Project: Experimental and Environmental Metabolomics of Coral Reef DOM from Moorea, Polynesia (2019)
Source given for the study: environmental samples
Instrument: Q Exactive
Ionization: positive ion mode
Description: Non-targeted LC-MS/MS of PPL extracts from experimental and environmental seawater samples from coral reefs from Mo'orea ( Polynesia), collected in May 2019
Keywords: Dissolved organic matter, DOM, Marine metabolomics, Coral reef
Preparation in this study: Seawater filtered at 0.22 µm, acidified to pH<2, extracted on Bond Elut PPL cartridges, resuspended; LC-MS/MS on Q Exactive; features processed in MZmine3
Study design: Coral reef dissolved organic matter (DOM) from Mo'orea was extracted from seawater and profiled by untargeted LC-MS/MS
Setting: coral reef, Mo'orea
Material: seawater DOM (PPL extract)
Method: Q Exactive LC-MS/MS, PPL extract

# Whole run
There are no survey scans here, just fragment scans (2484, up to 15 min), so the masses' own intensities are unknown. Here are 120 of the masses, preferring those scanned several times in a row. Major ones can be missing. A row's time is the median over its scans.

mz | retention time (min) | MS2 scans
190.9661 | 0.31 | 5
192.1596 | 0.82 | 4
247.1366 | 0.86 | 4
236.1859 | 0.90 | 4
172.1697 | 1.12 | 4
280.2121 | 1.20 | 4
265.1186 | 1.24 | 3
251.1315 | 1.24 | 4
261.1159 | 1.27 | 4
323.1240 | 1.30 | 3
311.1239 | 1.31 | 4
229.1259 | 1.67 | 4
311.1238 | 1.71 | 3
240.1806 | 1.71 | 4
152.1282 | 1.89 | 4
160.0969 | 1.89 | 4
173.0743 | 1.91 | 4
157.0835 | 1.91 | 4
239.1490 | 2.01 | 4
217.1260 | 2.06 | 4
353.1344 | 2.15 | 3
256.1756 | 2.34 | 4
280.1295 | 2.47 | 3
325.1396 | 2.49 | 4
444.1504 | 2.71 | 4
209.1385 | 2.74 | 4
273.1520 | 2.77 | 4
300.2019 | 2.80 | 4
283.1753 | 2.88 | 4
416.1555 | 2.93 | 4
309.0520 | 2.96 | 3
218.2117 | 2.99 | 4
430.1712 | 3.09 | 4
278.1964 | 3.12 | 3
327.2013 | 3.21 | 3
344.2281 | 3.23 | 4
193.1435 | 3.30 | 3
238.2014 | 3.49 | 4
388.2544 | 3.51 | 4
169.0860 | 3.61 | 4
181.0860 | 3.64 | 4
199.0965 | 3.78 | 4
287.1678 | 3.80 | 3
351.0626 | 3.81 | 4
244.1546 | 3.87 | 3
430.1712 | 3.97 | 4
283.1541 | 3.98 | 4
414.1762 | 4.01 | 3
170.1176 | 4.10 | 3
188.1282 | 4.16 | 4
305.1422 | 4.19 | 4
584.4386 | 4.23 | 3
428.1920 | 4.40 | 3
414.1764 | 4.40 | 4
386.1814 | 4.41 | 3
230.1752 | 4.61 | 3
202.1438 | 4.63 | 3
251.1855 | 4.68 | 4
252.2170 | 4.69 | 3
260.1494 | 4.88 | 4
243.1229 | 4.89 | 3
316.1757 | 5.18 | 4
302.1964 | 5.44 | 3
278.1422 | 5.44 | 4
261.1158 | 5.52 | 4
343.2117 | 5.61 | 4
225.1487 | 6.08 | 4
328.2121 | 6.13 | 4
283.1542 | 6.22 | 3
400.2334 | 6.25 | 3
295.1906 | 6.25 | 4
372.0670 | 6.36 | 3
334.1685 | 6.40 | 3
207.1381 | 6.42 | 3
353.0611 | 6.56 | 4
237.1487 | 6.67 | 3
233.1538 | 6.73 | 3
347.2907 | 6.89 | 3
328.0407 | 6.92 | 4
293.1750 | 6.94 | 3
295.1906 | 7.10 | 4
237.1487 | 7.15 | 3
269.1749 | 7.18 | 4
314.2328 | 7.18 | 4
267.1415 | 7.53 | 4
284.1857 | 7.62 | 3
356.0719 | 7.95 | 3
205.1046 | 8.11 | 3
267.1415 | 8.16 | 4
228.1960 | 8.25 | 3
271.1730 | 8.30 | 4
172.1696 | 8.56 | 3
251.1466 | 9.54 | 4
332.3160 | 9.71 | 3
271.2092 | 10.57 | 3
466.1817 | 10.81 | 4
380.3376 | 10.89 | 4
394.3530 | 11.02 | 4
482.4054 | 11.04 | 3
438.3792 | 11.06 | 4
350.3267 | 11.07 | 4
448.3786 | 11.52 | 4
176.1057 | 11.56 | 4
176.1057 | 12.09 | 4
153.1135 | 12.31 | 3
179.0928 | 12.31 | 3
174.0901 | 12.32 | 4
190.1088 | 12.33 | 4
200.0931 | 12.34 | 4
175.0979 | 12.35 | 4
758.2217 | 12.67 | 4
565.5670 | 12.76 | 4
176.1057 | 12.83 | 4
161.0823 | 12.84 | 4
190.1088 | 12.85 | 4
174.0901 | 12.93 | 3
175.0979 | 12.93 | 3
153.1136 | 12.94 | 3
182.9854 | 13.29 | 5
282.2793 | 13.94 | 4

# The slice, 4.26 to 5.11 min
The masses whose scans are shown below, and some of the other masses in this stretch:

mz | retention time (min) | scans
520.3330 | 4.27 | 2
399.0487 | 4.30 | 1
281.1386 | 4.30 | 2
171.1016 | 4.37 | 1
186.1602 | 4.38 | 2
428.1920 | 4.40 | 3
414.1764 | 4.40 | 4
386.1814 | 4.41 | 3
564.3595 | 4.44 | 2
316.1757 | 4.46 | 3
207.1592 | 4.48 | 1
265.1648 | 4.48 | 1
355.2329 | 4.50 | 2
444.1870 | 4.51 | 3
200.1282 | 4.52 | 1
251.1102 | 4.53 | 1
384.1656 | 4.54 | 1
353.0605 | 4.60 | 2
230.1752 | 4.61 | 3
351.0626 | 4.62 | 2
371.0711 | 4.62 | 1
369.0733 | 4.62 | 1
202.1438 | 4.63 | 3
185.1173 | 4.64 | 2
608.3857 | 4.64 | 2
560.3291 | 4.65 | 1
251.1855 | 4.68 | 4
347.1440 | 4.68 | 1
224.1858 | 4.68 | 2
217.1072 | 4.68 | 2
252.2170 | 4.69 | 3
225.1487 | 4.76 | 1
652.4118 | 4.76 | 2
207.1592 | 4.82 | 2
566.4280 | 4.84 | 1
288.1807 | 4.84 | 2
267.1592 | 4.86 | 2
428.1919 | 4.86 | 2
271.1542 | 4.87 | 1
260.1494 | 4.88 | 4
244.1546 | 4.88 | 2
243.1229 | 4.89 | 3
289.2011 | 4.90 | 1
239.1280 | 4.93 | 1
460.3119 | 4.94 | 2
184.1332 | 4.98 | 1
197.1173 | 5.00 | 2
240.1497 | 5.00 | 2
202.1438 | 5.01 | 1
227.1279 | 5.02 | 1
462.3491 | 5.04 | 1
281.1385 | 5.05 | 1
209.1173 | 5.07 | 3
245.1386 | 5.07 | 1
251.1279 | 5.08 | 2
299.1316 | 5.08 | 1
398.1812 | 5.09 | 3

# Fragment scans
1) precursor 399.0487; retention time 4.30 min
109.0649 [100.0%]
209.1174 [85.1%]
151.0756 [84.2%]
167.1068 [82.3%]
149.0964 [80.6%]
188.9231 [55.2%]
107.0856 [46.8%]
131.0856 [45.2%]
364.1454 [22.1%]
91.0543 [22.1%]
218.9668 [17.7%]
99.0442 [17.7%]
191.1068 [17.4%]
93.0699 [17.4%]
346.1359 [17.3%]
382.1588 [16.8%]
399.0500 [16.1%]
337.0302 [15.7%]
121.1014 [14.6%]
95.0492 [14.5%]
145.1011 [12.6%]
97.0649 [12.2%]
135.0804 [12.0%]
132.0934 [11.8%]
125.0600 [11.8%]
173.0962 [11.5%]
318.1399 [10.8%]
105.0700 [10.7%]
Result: Small ions: 167.1068 C10H15O2+, 151.0756 C9H11O2+, 149.0964 C10H13O+, 145.1011 C11H13+, 135.0804 C9H11O+, 131.0856 C10H11+, 125.0600 C7H9O2+, 121.1014 C9H13+, 109.0649 C7H9O+, 107.0856 C8H11+, 105.0700 C8H9+, 99.0442 C5H7O2+, 97.0649 C6H9O+, 95.0492 C6H7O+, 93.0699 C7H9+, 91.0543 C7H7+.

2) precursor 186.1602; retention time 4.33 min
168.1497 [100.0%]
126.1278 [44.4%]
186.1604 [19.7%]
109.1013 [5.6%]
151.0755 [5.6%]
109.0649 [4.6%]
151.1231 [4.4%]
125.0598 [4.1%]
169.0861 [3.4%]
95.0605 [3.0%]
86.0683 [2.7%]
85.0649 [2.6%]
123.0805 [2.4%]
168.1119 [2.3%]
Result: C9H20N3O+; most likely C9H19N3O as [M+H]+. No structure assigned.
Fragment ions:
- 186.1604 precursor
- 168.1497 C9H18N3+
- 151.1231 C9H15N2+
- 126.1278 C8H16N+
- 109.1013 C8H13+

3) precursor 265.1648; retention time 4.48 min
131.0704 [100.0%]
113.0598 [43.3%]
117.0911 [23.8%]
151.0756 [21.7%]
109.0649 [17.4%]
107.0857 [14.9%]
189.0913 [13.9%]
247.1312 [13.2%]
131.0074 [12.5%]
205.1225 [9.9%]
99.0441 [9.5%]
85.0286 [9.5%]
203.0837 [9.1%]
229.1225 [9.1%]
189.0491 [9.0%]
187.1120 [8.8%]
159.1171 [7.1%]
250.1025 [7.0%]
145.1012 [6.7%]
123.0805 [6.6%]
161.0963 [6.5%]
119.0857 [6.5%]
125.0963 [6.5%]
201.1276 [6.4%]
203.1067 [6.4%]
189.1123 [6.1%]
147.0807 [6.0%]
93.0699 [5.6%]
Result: C12H25O6+; most likely C12H24O6 as [M+H]+. No structure assigned.
Fragment ions:
- 189.1123 C9H17O4+
- 161.0963 C11H13O+
- 151.0756 C9H11O2+
- 147.0807 C10H11O+
- 145.1012 C11H13+
- 131.0704 C6H11O3+
- 125.0963 C8H13O+
- 119.0857 C9H11+
- 117.0911 C6H13O2+
- 113.0598 C6H9O2+
- 109.0649 C7H9O+
- 107.0857 C8H11+
- 99.0441 C5H7O2+
- 93.0699 C7H9+
- 85.0286 C4H5O2+

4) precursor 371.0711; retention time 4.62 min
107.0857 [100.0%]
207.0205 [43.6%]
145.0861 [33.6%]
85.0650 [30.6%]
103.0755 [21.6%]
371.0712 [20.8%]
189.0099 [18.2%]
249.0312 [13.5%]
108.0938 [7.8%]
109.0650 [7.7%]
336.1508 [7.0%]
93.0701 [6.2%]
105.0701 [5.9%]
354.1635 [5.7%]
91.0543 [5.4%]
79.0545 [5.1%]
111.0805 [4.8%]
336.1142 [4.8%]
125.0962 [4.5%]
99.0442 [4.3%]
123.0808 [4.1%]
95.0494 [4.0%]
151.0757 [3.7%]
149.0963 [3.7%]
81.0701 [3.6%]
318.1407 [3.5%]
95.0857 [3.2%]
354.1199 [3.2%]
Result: Ranked ion formulas (unconfirmed): C17H20ClO5S+, score 0.08. Small ions: 145.0861 C7H13O3+, 109.0650 C7H9O+, 107.0857 C8H11+, 105.0701 C8H9+, 103.0755 C5H11O2+, 93.0701 C7H9+, 91.0543 C7H7+, 85.0650 C5H9O+, 79.0545 C6H7+.

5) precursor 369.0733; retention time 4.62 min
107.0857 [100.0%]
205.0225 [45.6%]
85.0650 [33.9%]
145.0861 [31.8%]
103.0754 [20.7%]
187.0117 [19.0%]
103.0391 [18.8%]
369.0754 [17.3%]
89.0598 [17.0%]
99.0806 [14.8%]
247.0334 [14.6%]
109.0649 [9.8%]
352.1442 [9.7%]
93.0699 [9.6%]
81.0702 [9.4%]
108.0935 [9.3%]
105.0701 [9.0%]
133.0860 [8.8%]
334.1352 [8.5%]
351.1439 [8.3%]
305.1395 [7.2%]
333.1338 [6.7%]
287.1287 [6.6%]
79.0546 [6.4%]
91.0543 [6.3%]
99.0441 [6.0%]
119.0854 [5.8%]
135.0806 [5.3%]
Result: Small ions: 145.0861 C7H13O3+, 135.0806 C9H11O+, 133.0860 C6H13O3+, 119.0854 C9H11+, 109.0649 C7H9O+, 107.0857 C8H11+, 105.0701 C8H9+, 103.0754 C5H11O2+, 103.0391 C4H7O3+, 99.0806 C6H11O+, 99.0441 C5H7O2+, 93.0699 C7H9+, 91.0543 C7H7+, 89.0598 C4H9O2+, 85.0650 C5H9O+, 81.0702 C6H9+, 79.0546 C6H7+.

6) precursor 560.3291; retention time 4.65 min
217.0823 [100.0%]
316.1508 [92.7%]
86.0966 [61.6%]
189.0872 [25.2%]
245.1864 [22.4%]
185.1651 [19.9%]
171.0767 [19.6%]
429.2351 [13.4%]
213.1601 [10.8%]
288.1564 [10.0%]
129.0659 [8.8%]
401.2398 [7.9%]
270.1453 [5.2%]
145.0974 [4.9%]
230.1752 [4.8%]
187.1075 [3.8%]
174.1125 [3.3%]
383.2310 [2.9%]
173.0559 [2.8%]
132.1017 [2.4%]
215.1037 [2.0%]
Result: C25H46N5O9+; most likely C25H45N5O9 as [M+H]+. No structure assigned. Class: Carboxylic acids and derivatives.
Fragment ions:
- 429.2351 C19H33N4O7+
- 401.2398 C18H33N4O6+
- 316.1508 C13H22N3O6+
- 288.1564 C12H22N3O5+
- 270.1453 C12H20N3O4+
- 245.1864 C12H25N2O3+
- 230.1752 C12H24NO3+
- 217.0823 C8H13N2O5+
- 213.1601 C11H21N2O2+
- 189.0872 C7H13N2O4+
- 185.1651 C10H21N2O+
- 171.0767 C7H11N2O3+
- 145.0974 C6H13N2O2+
- 129.0659 C5H9N2O2+
- 86.0966 C5H12N+

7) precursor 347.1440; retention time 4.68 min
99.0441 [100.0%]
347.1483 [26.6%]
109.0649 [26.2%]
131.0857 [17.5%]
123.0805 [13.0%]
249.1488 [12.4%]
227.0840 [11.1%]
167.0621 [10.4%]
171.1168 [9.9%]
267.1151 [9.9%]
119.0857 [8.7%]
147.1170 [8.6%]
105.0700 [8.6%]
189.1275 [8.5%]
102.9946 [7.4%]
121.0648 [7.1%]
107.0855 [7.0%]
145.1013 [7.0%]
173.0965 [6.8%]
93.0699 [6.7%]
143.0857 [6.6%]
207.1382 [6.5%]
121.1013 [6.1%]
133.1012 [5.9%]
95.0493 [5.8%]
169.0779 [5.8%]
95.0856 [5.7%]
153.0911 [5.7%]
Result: Small ions: 171.1168 C13H15+, 153.0911 C9H13O2+, 147.1170 C11H15+, 145.1013 C11H13+, 143.0857 C11H11+, 133.1012 C10H13+, 131.0857 C10H11+, 121.1013 C9H13+, 121.0648 C8H9O+, 119.0857 C9H11+, 109.0649 C7H9O+, 107.0855 C8H11+, 105.0700 C8H9+, 99.0441 C5H7O2+, 95.0856 C7H11+, 95.0493 C6H7O+, 93.0699 C7H9+.

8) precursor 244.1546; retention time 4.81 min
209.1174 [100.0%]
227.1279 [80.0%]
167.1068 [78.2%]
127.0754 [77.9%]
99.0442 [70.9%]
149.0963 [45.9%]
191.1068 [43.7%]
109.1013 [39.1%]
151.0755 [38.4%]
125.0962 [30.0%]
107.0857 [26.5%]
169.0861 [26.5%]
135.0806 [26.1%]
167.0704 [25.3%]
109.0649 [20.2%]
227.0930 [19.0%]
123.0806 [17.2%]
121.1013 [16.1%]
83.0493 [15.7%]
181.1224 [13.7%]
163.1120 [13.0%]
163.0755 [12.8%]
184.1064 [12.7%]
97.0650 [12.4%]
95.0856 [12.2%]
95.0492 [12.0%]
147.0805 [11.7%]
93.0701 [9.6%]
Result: The ion is C12H22NO4+.
Fragment ions:
- 227.1279 C12H19O4+
- 209.1174 C12H17O3+
- 191.1068 C12H15O2+
- 181.1224 C11H17O2+
- 169.0861 C9H13O3+
- 167.1068 C10H15O2+
- 167.0704 C9H11O3+
- 163.1120 C11H15O+
- 163.0755 C10H11O2+
- 151.0755 C9H11O2+
- 149.0963 C10H13O+
- 147.0805 C10H11O+
- 135.0806 C9H11O+
- 127.0754 C7H11O2+
- 125.0962 C8H13O+
- 121.1013 C9H13+
- 109.1013 C8H13+
- 109.0649 C7H9O+
- 107.0857 C8H11+
- 99.0442 C5H7O2+
- 97.0650 C6H9O+
- 95.0856 C7H11+
- 95.0492 C6H7O+
- 93.0701 C7H9+
- 83.0493 C5H7O+

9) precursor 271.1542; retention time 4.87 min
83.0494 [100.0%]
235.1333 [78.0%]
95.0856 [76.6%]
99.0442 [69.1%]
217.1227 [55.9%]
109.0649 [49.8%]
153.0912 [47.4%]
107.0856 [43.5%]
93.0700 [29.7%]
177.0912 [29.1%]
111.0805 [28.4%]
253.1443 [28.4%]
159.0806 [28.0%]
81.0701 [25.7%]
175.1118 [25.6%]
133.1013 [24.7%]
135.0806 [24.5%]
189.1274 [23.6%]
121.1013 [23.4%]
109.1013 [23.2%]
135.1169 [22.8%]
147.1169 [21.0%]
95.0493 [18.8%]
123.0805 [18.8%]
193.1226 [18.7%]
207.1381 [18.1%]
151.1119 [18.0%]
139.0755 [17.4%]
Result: The ion is C14H23O5+.
Fragment ions:
- 253.1443 C14H21O4+
- 235.1333 C14H19O3+
- 217.1227 C14H17O2+
- 207.1381 C13H19O2+
- 193.1226 C12H17O2+
- 189.1274 C13H17O+
- 177.0912 C11H13O2+
- 175.1118 C12H15O+
- 159.0806 C11H11O+
- 153.0912 C9H13O2+
- 151.1119 C10H15O+
- 147.1169 C11H15+
- 139.0755 C8H11O2+
- 135.1169 C10H15+
- 135.0806 C9H11O+
- 133.1013 C10H13+
- 121.1013 C9H13+
- 111.0805 C7H11O+
- 109.1013 C8H13+
- 109.0649 C7H9O+
- 107.0856 C8H11+
- 99.0442 C5H7O2+
- 95.0856 C7H11+
- 95.0493 C6H7O+
- 93.0700 C7H9+
- 83.0494 C5H7O+
- 81.0701 C6H9+

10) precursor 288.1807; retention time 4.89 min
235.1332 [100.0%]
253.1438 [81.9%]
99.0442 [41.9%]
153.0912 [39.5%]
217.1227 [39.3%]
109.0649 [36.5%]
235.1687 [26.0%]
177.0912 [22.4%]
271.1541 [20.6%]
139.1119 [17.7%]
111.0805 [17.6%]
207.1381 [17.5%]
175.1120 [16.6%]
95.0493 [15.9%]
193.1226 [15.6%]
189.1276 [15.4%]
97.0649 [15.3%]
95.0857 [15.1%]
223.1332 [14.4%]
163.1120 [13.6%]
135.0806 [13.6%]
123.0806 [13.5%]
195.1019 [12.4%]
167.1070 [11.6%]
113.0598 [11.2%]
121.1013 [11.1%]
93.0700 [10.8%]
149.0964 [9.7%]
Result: The ion is C14H26NO5+.
Fragment ions:
- 271.1541 C14H23O5+
- 253.1438 C14H21O4+
- 235.1332 C14H19O3+
- 223.1332 C13H19O3+
- 217.1227 C14H17O2+
- 207.1381 C13H19O2+
- 195.1019 C11H15O3+
- 193.1226 C12H17O2+
- 189.1276 C13H17O+
- 177.0912 C11H13O2+
- 175.1120 C12H15O+
- 167.1070 C10H15O2+
- 163.1120 C11H15O+
- 153.0912 C9H13O2+
- 149.0964 C10H13O+
- 139.1119 C9H15O+
- 135.0806 C9H11O+
- 121.1013 C9H13+
- 113.0598 C6H9O2+
- 111.0805 C7H11O+
- 109.0649 C7H9O+
- 99.0442 C5H7O2+
- 97.0649 C6H9O+
- 95.0857 C7H11+
- 95.0493 C6H7O+
- 93.0700 C7H9+

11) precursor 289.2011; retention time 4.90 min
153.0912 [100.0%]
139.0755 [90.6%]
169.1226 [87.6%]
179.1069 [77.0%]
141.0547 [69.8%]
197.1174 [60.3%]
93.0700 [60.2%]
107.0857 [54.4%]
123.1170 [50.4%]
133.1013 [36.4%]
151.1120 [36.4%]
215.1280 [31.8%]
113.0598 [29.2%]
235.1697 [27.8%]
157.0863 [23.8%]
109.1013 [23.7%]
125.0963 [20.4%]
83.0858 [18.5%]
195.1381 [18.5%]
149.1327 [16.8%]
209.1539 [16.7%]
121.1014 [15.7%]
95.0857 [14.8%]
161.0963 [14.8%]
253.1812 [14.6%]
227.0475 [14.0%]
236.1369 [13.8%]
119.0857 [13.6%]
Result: The ion is C15H29O5+.
Fragment ions:
- 235.1697 C15H23O2+
- 215.1280 C11H19O4+
- 209.1539 C13H21O2+
- 195.1381 C12H19O2+
- 169.1226 C10H17O2+
- 157.0863 C8H13O3+
- 153.0912 C9H13O2+
- 151.1120 C10H15O+
- 149.1327 C11H17+
- 141.0547 C7H9O3+
- 139.0755 C8H11O2+
- 133.1013 C10H13+
- 125.0963 C8H13O+
- 123.1170 C9H15+
- 121.1014 C9H13+
- 119.0857 C9H11+
- 113.0598 C6H9O2+
- 109.1013 C8H13+
- 107.0857 C8H11+
- 95.0857 C7H11+
- 93.0700 C7H9+
- 83.0858 C6H11+

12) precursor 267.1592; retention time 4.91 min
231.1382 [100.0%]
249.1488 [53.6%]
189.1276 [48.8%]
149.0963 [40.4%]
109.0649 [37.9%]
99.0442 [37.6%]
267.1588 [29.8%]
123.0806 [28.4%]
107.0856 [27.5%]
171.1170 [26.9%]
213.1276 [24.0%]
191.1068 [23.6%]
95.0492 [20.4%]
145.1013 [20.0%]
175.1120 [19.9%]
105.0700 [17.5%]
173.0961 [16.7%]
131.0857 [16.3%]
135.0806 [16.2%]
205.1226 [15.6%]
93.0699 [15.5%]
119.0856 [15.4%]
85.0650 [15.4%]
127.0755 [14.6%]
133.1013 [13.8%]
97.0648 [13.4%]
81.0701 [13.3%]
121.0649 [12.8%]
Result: The ion is C15H23O4+.
Ranked candidates:
- Dihydroartemisinin, CC1CCC2C(C)C(O)OC3OC4(C)CCC1C32OO4 as [M+H-H2O]+: 0.05
- CC1=COC2OC3(C)CCC4C(C)CCC1C24OO3 as [M+H]+: 0.05
- something else: 0.90
Fragment ions:
- 267.1588 precursor
- 249.1488 C15H21O3+
- 231.1382 C15H19O2+
- 213.1276 C15H17O+
- 205.1226 C13H17O2+
- 191.1068 C12H15O2+
- 189.1276 C13H17O+
- 175.1120 C12H15O+
- 173.0961 C12H13O+
- 171.1170 C13H15+
- 149.0963 C10H13O+
- 145.1013 C11H13+
- 135.0806 C9H11O+
- 133.1013 C10H13+
- 131.0857 C10H11+
- 127.0755 C7H11O2+
- 121.0649 C8H9O+
- 119.0856 C9H11+
- 109.0649 C7H9O+
- 107.0856 C8H11+
- 105.0700 C8H9+
- 99.0442 C5H7O2+
- 97.0648 C6H9O+
- 95.0492 C6H7O+
- 93.0699 C7H9+
- 85.0650 C5H9O+
- 81.0701 C6H9+

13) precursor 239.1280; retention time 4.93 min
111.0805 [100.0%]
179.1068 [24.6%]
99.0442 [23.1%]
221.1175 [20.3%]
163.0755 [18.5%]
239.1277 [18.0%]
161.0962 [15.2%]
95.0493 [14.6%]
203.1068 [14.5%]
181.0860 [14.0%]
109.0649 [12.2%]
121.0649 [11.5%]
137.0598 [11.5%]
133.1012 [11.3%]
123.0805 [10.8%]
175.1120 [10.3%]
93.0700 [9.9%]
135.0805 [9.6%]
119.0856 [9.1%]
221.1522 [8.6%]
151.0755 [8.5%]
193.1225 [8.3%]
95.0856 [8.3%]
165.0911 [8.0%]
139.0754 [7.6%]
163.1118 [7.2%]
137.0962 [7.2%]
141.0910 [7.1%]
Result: C13H19O4+; most likely C13H18O4 as [M+H]+. No structure assigned.
Fragment ions:
- 239.1277 precursor
- 221.1175 C13H17O3+
- 203.1068 C13H15O2+
- 193.1225 C12H17O2+
- 181.0860 C10H13O3+
- 179.1068 C11H15O2+
- 175.1120 C12H15O+
- 165.0911 C10H13O2+
- 163.1118 C11H15O+
- 163.0755 C10H11O2+
- 161.0962 C11H13O+
- 151.0755 C9H11O2+
- 141.0910 C8H13O2+
- 139.0754 C8H11O2+
- 137.0962 C9H13O+
- 137.0598 C8H9O2+
- 135.0805 C9H11O+
- 133.1012 C10H13+
- 121.0649 C8H9O+
- 119.0856 C9H11+
- 111.0805 C7H11O+
- 109.0649 C7H9O+
- 99.0442 C5H7O2+
- 95.0856 C7H11+
- 95.0493 C6H7O+
- 93.0700 C7H9+

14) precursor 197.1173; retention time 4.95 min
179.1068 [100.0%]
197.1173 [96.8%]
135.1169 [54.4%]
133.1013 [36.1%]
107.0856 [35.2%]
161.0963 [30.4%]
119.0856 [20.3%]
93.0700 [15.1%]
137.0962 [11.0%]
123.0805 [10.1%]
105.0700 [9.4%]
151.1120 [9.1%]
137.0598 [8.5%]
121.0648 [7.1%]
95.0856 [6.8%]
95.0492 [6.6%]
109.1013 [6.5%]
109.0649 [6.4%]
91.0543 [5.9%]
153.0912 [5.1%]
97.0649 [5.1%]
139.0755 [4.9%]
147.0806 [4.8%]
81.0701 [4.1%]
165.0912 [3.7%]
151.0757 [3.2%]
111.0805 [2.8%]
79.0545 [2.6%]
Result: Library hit: Loliolide; C11H16O3; [M+H]+; CC1(C)CC(O)CC2(C)OC(=O)C=C12. Compound class: Benzofurans.
Fragment ions:
- 197.1173 precursor
- 179.1068 C11H15O2+
- 161.0963 C11H13O+
- 151.1120 C10H15O+
- 151.0757 C9H11O2+
- 137.0962 C9H13O+
- 137.0598 C8H9O2+
- 135.1169 C10H15+
- 133.1013 C10H13+
- 121.0648 C8H9O+
- 119.0856 C9H11+
- 109.1013 C8H13+
- 109.0649 C7H9O+
- 107.0856 C8H11+
- 105.0700 C8H9+
- 95.0856 C7H11+
- 95.0492 C6H7O+
- 93.0700 C7H9+
- 91.0543 C7H7+
- 81.0701 C6H9+
- 79.0545 C6H7+

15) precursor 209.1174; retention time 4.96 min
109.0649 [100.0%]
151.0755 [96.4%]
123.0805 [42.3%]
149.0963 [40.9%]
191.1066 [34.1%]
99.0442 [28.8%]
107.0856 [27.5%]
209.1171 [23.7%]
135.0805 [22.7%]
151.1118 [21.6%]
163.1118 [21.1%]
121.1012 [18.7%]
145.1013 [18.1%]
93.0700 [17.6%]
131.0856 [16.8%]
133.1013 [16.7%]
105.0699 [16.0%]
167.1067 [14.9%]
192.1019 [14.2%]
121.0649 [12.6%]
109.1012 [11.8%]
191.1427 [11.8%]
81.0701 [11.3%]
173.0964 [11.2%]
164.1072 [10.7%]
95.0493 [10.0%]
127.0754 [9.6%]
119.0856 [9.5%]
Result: The ion is C12H17O3+.
Fragment ions:
- 209.1171 precursor
- 191.1066 C12H15O2+
- 173.0964 C12H13O+
- 167.1067 C10H15O2+
- 163.1118 C11H15O+
- 151.1118 C10H15O+
- 151.0755 C9H11O2+
- 149.0963 C10H13O+
- 145.1013 C11H13+
- 135.0805 C9H11O+
- 133.1013 C10H13+
- 131.0856 C10H11+
- 127.0754 C7H11O2+
- 121.1012 C9H13+
- 121.0649 C8H9O+
- 119.0856 C9H11+
- 109.1012 C8H13+
- 109.0649 C7H9O+
- 107.0856 C8H11+
- 105.0699 C8H9+
- 99.0442 C5H7O2+
- 95.0493 C6H7O+
- 93.0700 C7H9+
- 81.0701 C6H9+

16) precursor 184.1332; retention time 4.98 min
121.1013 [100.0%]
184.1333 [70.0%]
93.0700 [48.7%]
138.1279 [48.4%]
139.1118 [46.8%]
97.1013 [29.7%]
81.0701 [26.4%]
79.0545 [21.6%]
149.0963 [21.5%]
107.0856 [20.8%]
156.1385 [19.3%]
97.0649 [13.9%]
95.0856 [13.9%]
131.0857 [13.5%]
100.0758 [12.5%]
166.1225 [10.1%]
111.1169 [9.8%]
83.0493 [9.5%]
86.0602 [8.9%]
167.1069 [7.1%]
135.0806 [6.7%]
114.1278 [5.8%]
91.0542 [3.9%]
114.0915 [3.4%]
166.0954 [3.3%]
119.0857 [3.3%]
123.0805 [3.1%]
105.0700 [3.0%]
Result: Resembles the [M+H-H2O]+ spectrum of Sebacic acid (O=C(O)CCCCCCCCC(=O)O, m/z 185.1172); the precursor differs by +HN -O. Ion formula C10H18NO2+. Treat the relationship as a lead only.
Fragment ions:
- 184.1333 precursor
- 167.1069 C10H15O2+
- 166.1225 C10H16NO+
- 156.1385 C9H18NO+
- 149.0963 C10H13O+
- 139.1118 C9H15O+
- 138.1279 C9H16N+
- 131.0857 C10H11+
- 121.1013 C9H13+
- 119.0857 C9H11+
- 111.1169 C8H15+
- 107.0856 C8H11+
- 97.1013 C7H13+
- 97.0649 C6H9O+
- 95.0856 C7H11+
- 93.0700 C7H9+
- 83.0493 C5H7O+
- 81.0701 C6H9+
- 79.0545 C6H7+

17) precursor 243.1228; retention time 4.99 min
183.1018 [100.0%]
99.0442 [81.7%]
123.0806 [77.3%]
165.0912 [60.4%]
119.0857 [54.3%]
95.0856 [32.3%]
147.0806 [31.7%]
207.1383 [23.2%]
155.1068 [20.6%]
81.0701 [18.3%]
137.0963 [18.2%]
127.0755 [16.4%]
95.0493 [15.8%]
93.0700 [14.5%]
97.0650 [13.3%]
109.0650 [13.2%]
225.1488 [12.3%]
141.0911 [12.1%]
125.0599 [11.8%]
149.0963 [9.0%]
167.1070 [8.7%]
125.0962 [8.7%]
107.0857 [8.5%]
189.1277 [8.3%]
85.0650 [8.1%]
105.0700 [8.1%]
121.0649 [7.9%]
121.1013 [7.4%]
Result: C12H19O5+; most likely C12H18O5 as [M+H]+. No structure assigned.
Fragment ions:
- 183.1018 C10H15O3+
- 167.1070 C10H15O2+
- 165.0912 C10H13O2+
- 155.1068 C9H15O2+
- 149.0963 C10H13O+
- 147.0806 C10H11O+
- 141.0911 C8H13O2+
- 137.0963 C9H13O+
- 127.0755 C7H11O2+
- 125.0962 C8H13O+
- 125.0599 C7H9O2+
- 121.1013 C9H13+
- 121.0649 C8H9O+
- 119.0857 C9H11+
- 109.0650 C7H9O+
- 107.0857 C8H11+
- 105.0700 C8H9+
- 99.0442 C5H7O2+
- 97.0650 C6H9O+
- 95.0856 C7H11+
- 95.0493 C6H7O+
- 93.0700 C7H9+
- 85.0650 C5H9O+
- 81.0701 C6H9+

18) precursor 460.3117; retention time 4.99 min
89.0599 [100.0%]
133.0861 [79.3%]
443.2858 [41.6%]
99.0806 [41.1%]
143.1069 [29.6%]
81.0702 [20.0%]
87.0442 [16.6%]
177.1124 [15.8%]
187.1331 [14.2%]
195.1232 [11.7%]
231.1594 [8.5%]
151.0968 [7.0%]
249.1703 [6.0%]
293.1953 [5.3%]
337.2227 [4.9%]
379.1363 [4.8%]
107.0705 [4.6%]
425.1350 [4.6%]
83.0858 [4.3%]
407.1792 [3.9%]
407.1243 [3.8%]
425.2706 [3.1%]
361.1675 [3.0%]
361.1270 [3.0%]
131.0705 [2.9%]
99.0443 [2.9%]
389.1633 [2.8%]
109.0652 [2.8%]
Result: C20H46NO10+; most likely C20H42O10 as [M+NH4]+. No structure assigned. Class: Organooxygen compounds.
Fragment ions:
- 443.2858 C20H43O10+
- 249.1703 C12H25O5+
- 231.1594 C12H23O4+
- 195.1232 C8H19O5+
- 187.1331 C10H19O3+
- 177.1124 C8H17O4+
- 151.0968 C6H15O4+
- 143.1069 C8H15O2+
- 133.0861 C6H13O3+
- 107.0705 C4H11O3+
- 99.0806 C6H11O+
- 89.0599 C4H9O2+
- 87.0442 C4H7O2+
- 83.0858 C6H11+
- 81.0702 C6H9+

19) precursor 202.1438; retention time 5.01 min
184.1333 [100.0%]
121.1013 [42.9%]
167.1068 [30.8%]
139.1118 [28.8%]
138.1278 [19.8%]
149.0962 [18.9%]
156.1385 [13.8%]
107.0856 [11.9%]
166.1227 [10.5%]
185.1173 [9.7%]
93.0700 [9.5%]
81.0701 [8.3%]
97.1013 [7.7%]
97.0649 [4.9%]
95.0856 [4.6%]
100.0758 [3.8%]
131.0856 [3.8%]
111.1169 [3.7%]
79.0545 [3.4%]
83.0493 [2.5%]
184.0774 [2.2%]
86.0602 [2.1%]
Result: Tentatively 10-amino-10-oxodecanoic acid, NC(=O)CCCCCCCCC(=O)O (C10H19NO3, [M+H]+). Class: Fatty Acyls.
Ranked candidates for C10H19NO3 [M+H]+:
- 10-amino-10-oxodecanoic acid, NC(=O)CCCCCCCCC(=O)O: 0.62
- 8-amino-3,6-dimethyl-8-oxooctanoic acid, CC(CCC(C)CC(=O)O)CC(N)=O: 0.08
- something else: 0.30
Fragment ions:
- 185.1173 C10H17O3+
- 184.1333 C10H18NO2+
- 167.1068 C10H15O2+
- 166.1227 C10H16NO+
- 156.1385 C9H18NO+
- 149.0962 C10H13O+
- 139.1118 C9H15O+
- 138.1278 C9H16N+
- 121.1013 C9H13+
- 107.0856 C8H11+
- 97.1013 C7H13+
- 97.0649 C6H9O+
- 95.0856 C7H11+
- 93.0700 C7H9+
- 81.0701 C6H9+

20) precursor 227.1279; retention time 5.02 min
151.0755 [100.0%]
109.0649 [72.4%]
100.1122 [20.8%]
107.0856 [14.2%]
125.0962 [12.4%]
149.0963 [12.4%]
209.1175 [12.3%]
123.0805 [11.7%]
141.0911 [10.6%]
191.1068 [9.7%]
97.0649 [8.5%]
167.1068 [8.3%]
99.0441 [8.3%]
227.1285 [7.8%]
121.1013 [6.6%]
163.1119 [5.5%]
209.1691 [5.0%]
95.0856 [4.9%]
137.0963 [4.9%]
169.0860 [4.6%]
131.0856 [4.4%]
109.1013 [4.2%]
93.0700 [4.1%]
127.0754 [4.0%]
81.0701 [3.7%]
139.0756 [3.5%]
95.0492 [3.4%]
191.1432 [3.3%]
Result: The ion is C12H19O4+.
Fragment ions:
- 227.1285 precursor
- 209.1175 C12H17O3+
- 191.1068 C12H15O2+
- 169.0860 C9H13O3+
- 167.1068 C10H15O2+
- 163.1119 C11H15O+
- 151.0755 C9H11O2+
- 149.0963 C10H13O+
- 141.0911 C8H13O2+
- 137.0963 C9H13O+
- 131.0856 C10H11+
- 125.0962 C8H13O+
- 121.1013 C9H13+
- 109.1013 C8H13+
- 109.0649 C7H9O+
- 107.0856 C8H11+
- 99.0441 C5H7O2+
- 97.0649 C6H9O+
- 95.0856 C7H11+
- 93.0700 C7H9+

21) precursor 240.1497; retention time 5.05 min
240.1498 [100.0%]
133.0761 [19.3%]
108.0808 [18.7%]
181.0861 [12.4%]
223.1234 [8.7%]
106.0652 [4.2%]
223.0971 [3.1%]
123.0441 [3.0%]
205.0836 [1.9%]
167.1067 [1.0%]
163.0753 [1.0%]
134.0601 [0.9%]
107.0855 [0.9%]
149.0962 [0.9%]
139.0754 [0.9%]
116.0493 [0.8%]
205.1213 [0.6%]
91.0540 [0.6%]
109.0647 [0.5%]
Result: Best structure, with high confidence: Ditolylguanidine, Cc1ccccc1N=C(N)Nc1ccccc1C (C15H17N3, [M+H]+). Class: Benzene and substituted derivatives.
Ranked candidates for C15H17N3 [M+H]+:
- Ditolylguanidine, Cc1ccccc1N=C(N)Nc1ccccc1C: 0.91
- something else: 0.09
Fragment ions:
- 240.1498 precursor
- 223.1234 C15H15N2+
- 133.0761 C8H9N2+ (*C(N)=Nc1ccccc1C)
- 116.0493 C8H6N+
- 108.0808 C7H10N+ (*Nc1ccccc1C)
- 107.0855 C8H11+
- 106.0652 C7H8N+ (*Nc1ccccc1C)

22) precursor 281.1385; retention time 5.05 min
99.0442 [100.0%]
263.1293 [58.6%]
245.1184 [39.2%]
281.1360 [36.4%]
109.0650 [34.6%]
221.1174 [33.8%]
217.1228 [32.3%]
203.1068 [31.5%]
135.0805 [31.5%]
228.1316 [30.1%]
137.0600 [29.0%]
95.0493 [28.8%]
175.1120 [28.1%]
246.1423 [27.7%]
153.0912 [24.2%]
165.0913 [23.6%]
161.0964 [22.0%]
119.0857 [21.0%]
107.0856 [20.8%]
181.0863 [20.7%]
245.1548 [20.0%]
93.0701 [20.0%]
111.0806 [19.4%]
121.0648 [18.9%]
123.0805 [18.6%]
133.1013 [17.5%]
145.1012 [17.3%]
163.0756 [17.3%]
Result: The ion is C15H21O5+.
Fragment ions:
- 281.1360 precursor
- 245.1184 C15H17O3+
- 221.1174 C13H17O3+
- 217.1228 C14H17O2+
- 203.1068 C13H15O2+
- 181.0863 C10H13O3+
- 175.1120 C12H15O+
- 165.0913 C10H13O2+
- 163.0756 C10H11O2+
- 161.0964 C11H13O+
- 153.0912 C9H13O2+
- 145.1012 C11H13+
- 137.0600 C8H9O2+
- 135.0805 C9H11O+
- 133.1013 C10H13+
- 121.0648 C8H9O+
- 119.0857 C9H11+
- 111.0806 C7H11O+
- 109.0650 C7H9O+
- 107.0856 C8H11+
- 99.0442 C5H7O2+
- 95.0493 C6H7O+
- 93.0701 C7H9+

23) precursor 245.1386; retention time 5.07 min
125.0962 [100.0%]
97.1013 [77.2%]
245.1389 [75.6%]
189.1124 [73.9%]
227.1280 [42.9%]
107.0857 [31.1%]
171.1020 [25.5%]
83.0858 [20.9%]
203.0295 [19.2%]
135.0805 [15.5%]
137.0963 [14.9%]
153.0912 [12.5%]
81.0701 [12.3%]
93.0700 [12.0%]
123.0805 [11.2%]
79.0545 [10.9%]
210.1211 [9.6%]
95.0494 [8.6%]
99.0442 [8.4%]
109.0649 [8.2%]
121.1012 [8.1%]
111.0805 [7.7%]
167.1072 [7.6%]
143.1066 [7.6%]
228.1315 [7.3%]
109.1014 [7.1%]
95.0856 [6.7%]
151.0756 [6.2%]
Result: The ion is C12H21O5+.
Fragment ions:
- 245.1389 precursor
- 227.1280 C12H19O4+
- 189.1124 C9H17O4+
- 171.1020 C9H15O3+
- 167.1072 C10H15O2+
- 153.0912 C9H13O2+
- 151.0756 C9H11O2+
- 143.1066 C8H15O2+
- 137.0963 C9H13O+
- 135.0805 C9H11O+
- 125.0962 C8H13O+
- 121.1012 C9H13+
- 111.0805 C7H11O+
- 109.1014 C8H13+
- 109.0649 C7H9O+
- 107.0857 C8H11+
- 99.0442 C5H7O2+
- 97.1013 C7H13+
- 95.0856 C7H11+
- 95.0494 C6H7O+
- 93.0700 C7H9+
- 83.0858 C6H11+
- 81.0701 C6H9+
- 79.0545 C6H7+

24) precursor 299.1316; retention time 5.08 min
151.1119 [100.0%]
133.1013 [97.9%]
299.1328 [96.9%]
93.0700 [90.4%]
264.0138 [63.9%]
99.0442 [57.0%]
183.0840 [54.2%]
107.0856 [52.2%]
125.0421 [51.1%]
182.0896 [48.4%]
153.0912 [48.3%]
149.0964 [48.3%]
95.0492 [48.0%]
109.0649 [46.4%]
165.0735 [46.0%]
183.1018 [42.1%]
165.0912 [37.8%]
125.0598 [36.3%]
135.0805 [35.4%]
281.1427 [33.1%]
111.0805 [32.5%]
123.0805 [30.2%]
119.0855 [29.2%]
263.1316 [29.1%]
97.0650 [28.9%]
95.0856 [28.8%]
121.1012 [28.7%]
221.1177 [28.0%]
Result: The ion is C15H23O4S+.
Fragment ions:
- 299.1328 precursor
- 221.1177 C13H17O3+
- 183.1018 C10H15O3+
- 183.0840 C10H15OS+
- 165.0912 C10H13O2+
- 165.0735 C10H13S+
- 153.0912 C9H13O2+
- 151.1119 C10H15O+
- 149.0964 C10H13O+
- 135.0805 C9H11O+
- 133.1013 C10H13+
- 125.0598 C7H9O2+
- 125.0421 C7H9S+
- 121.1012 C9H13+
- 119.0855 C9H11+
- 111.0805 C7H11O+
- 109.0649 C7H9O+
- 107.0856 C8H11+
- 99.0442 C5H7O2+
- 97.0650 C6H9O+
- 95.0856 C7H11+
- 95.0492 C6H7O+
- 93.0700 C7H9+

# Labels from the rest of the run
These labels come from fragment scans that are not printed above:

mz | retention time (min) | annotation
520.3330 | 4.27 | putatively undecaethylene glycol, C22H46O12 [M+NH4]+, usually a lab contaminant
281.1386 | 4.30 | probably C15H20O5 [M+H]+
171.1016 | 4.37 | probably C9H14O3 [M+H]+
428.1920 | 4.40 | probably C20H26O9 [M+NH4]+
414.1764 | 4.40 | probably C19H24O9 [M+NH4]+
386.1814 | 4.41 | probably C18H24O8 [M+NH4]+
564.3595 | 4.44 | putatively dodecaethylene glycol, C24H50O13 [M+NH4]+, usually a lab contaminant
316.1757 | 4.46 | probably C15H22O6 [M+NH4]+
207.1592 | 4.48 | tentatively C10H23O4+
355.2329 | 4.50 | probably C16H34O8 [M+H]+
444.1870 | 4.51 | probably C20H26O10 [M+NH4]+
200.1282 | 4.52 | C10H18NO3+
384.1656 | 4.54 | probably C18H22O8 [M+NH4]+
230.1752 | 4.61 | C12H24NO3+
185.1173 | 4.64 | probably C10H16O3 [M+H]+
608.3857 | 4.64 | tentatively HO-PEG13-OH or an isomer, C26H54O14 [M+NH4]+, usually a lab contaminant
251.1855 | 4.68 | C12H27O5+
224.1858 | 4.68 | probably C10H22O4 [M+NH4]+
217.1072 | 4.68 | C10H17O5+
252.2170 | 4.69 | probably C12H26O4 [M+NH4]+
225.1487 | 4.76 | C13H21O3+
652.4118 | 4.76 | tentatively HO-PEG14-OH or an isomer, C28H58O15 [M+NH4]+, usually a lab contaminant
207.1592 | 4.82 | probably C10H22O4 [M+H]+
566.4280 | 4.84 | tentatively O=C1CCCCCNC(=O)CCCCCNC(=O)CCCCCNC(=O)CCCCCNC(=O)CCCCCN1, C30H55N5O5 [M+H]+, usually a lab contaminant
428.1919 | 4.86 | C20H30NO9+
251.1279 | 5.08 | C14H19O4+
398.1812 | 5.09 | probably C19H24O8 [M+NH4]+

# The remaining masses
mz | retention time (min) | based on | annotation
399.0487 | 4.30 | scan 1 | not assigned
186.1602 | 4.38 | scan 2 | probably C9H19N3O [M+H]+
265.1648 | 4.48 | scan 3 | probably C12H24O6 [M+H]+
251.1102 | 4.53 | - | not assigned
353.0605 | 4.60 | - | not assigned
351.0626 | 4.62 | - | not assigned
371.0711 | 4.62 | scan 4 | not assigned
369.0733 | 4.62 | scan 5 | not assigned
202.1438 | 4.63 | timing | probably [M+NH4]+ of the molecule that gives 185.1173 (C10H16O3)
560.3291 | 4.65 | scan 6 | probably C25H45N5O9 [M+H]+
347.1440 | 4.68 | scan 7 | not assigned
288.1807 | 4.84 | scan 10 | C14H26NO5+
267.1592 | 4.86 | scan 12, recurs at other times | C15H23O4+ (perhaps background, or a peak's tail)
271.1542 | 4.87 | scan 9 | C14H23O5+
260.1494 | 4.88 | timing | probably [M+NH4]+ of the molecule that gives 243.1229 (C12H18O5)
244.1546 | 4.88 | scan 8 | C12H22NO4+
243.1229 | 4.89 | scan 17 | probably C12H18O5 [M+H]+
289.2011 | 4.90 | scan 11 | C15H29O5+
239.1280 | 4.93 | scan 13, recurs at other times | probably C13H18O4 [M+H]+ (perhaps background, or a peak's tail)
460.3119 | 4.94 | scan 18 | probably C20H42O10 [M+NH4]+, in a PEG-type series, so probably a contaminant
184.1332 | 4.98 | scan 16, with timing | probably [M+H-H2O]+ of the molecule that gives 202.1438 (tentatively 10-amino-10-oxodecanoic acid)
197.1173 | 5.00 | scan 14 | putatively Loliolide, C11H16O3 [M+H]+
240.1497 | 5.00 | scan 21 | Ditolylguanidine, C15H17N3 [M+H]+, usually a lab contaminant
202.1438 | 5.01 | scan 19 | tentatively 10-amino-10-oxodecanoic acid, C10H19NO3 [M+H]+
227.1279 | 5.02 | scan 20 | C12H19O4+
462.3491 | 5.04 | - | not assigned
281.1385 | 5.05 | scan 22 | C15H21O5+
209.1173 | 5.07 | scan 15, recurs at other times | C12H17O3+ (perhaps background, or a peak's tail)
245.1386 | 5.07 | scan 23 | C12H21O5+
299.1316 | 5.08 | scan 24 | C15H23O4S+

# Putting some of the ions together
- At 4.64 min, 2 masses probably come from one molecule, C10H16O3: 185.1173 [M+H]+ and 202.1438 [M+NH4]+.
- At 4.89 min, 2 masses probably come from one molecule, C12H18O5: 243.1229 [M+H]+ and 260.1494 [M+NH4]+.
- At 5.01 min, 2 masses probably come from one molecule, tentatively 10-amino-10-oxodecanoic acid (C10H19NO3): 202.1438 [M+H]+ and 184.1332 [M+H-H2O]+.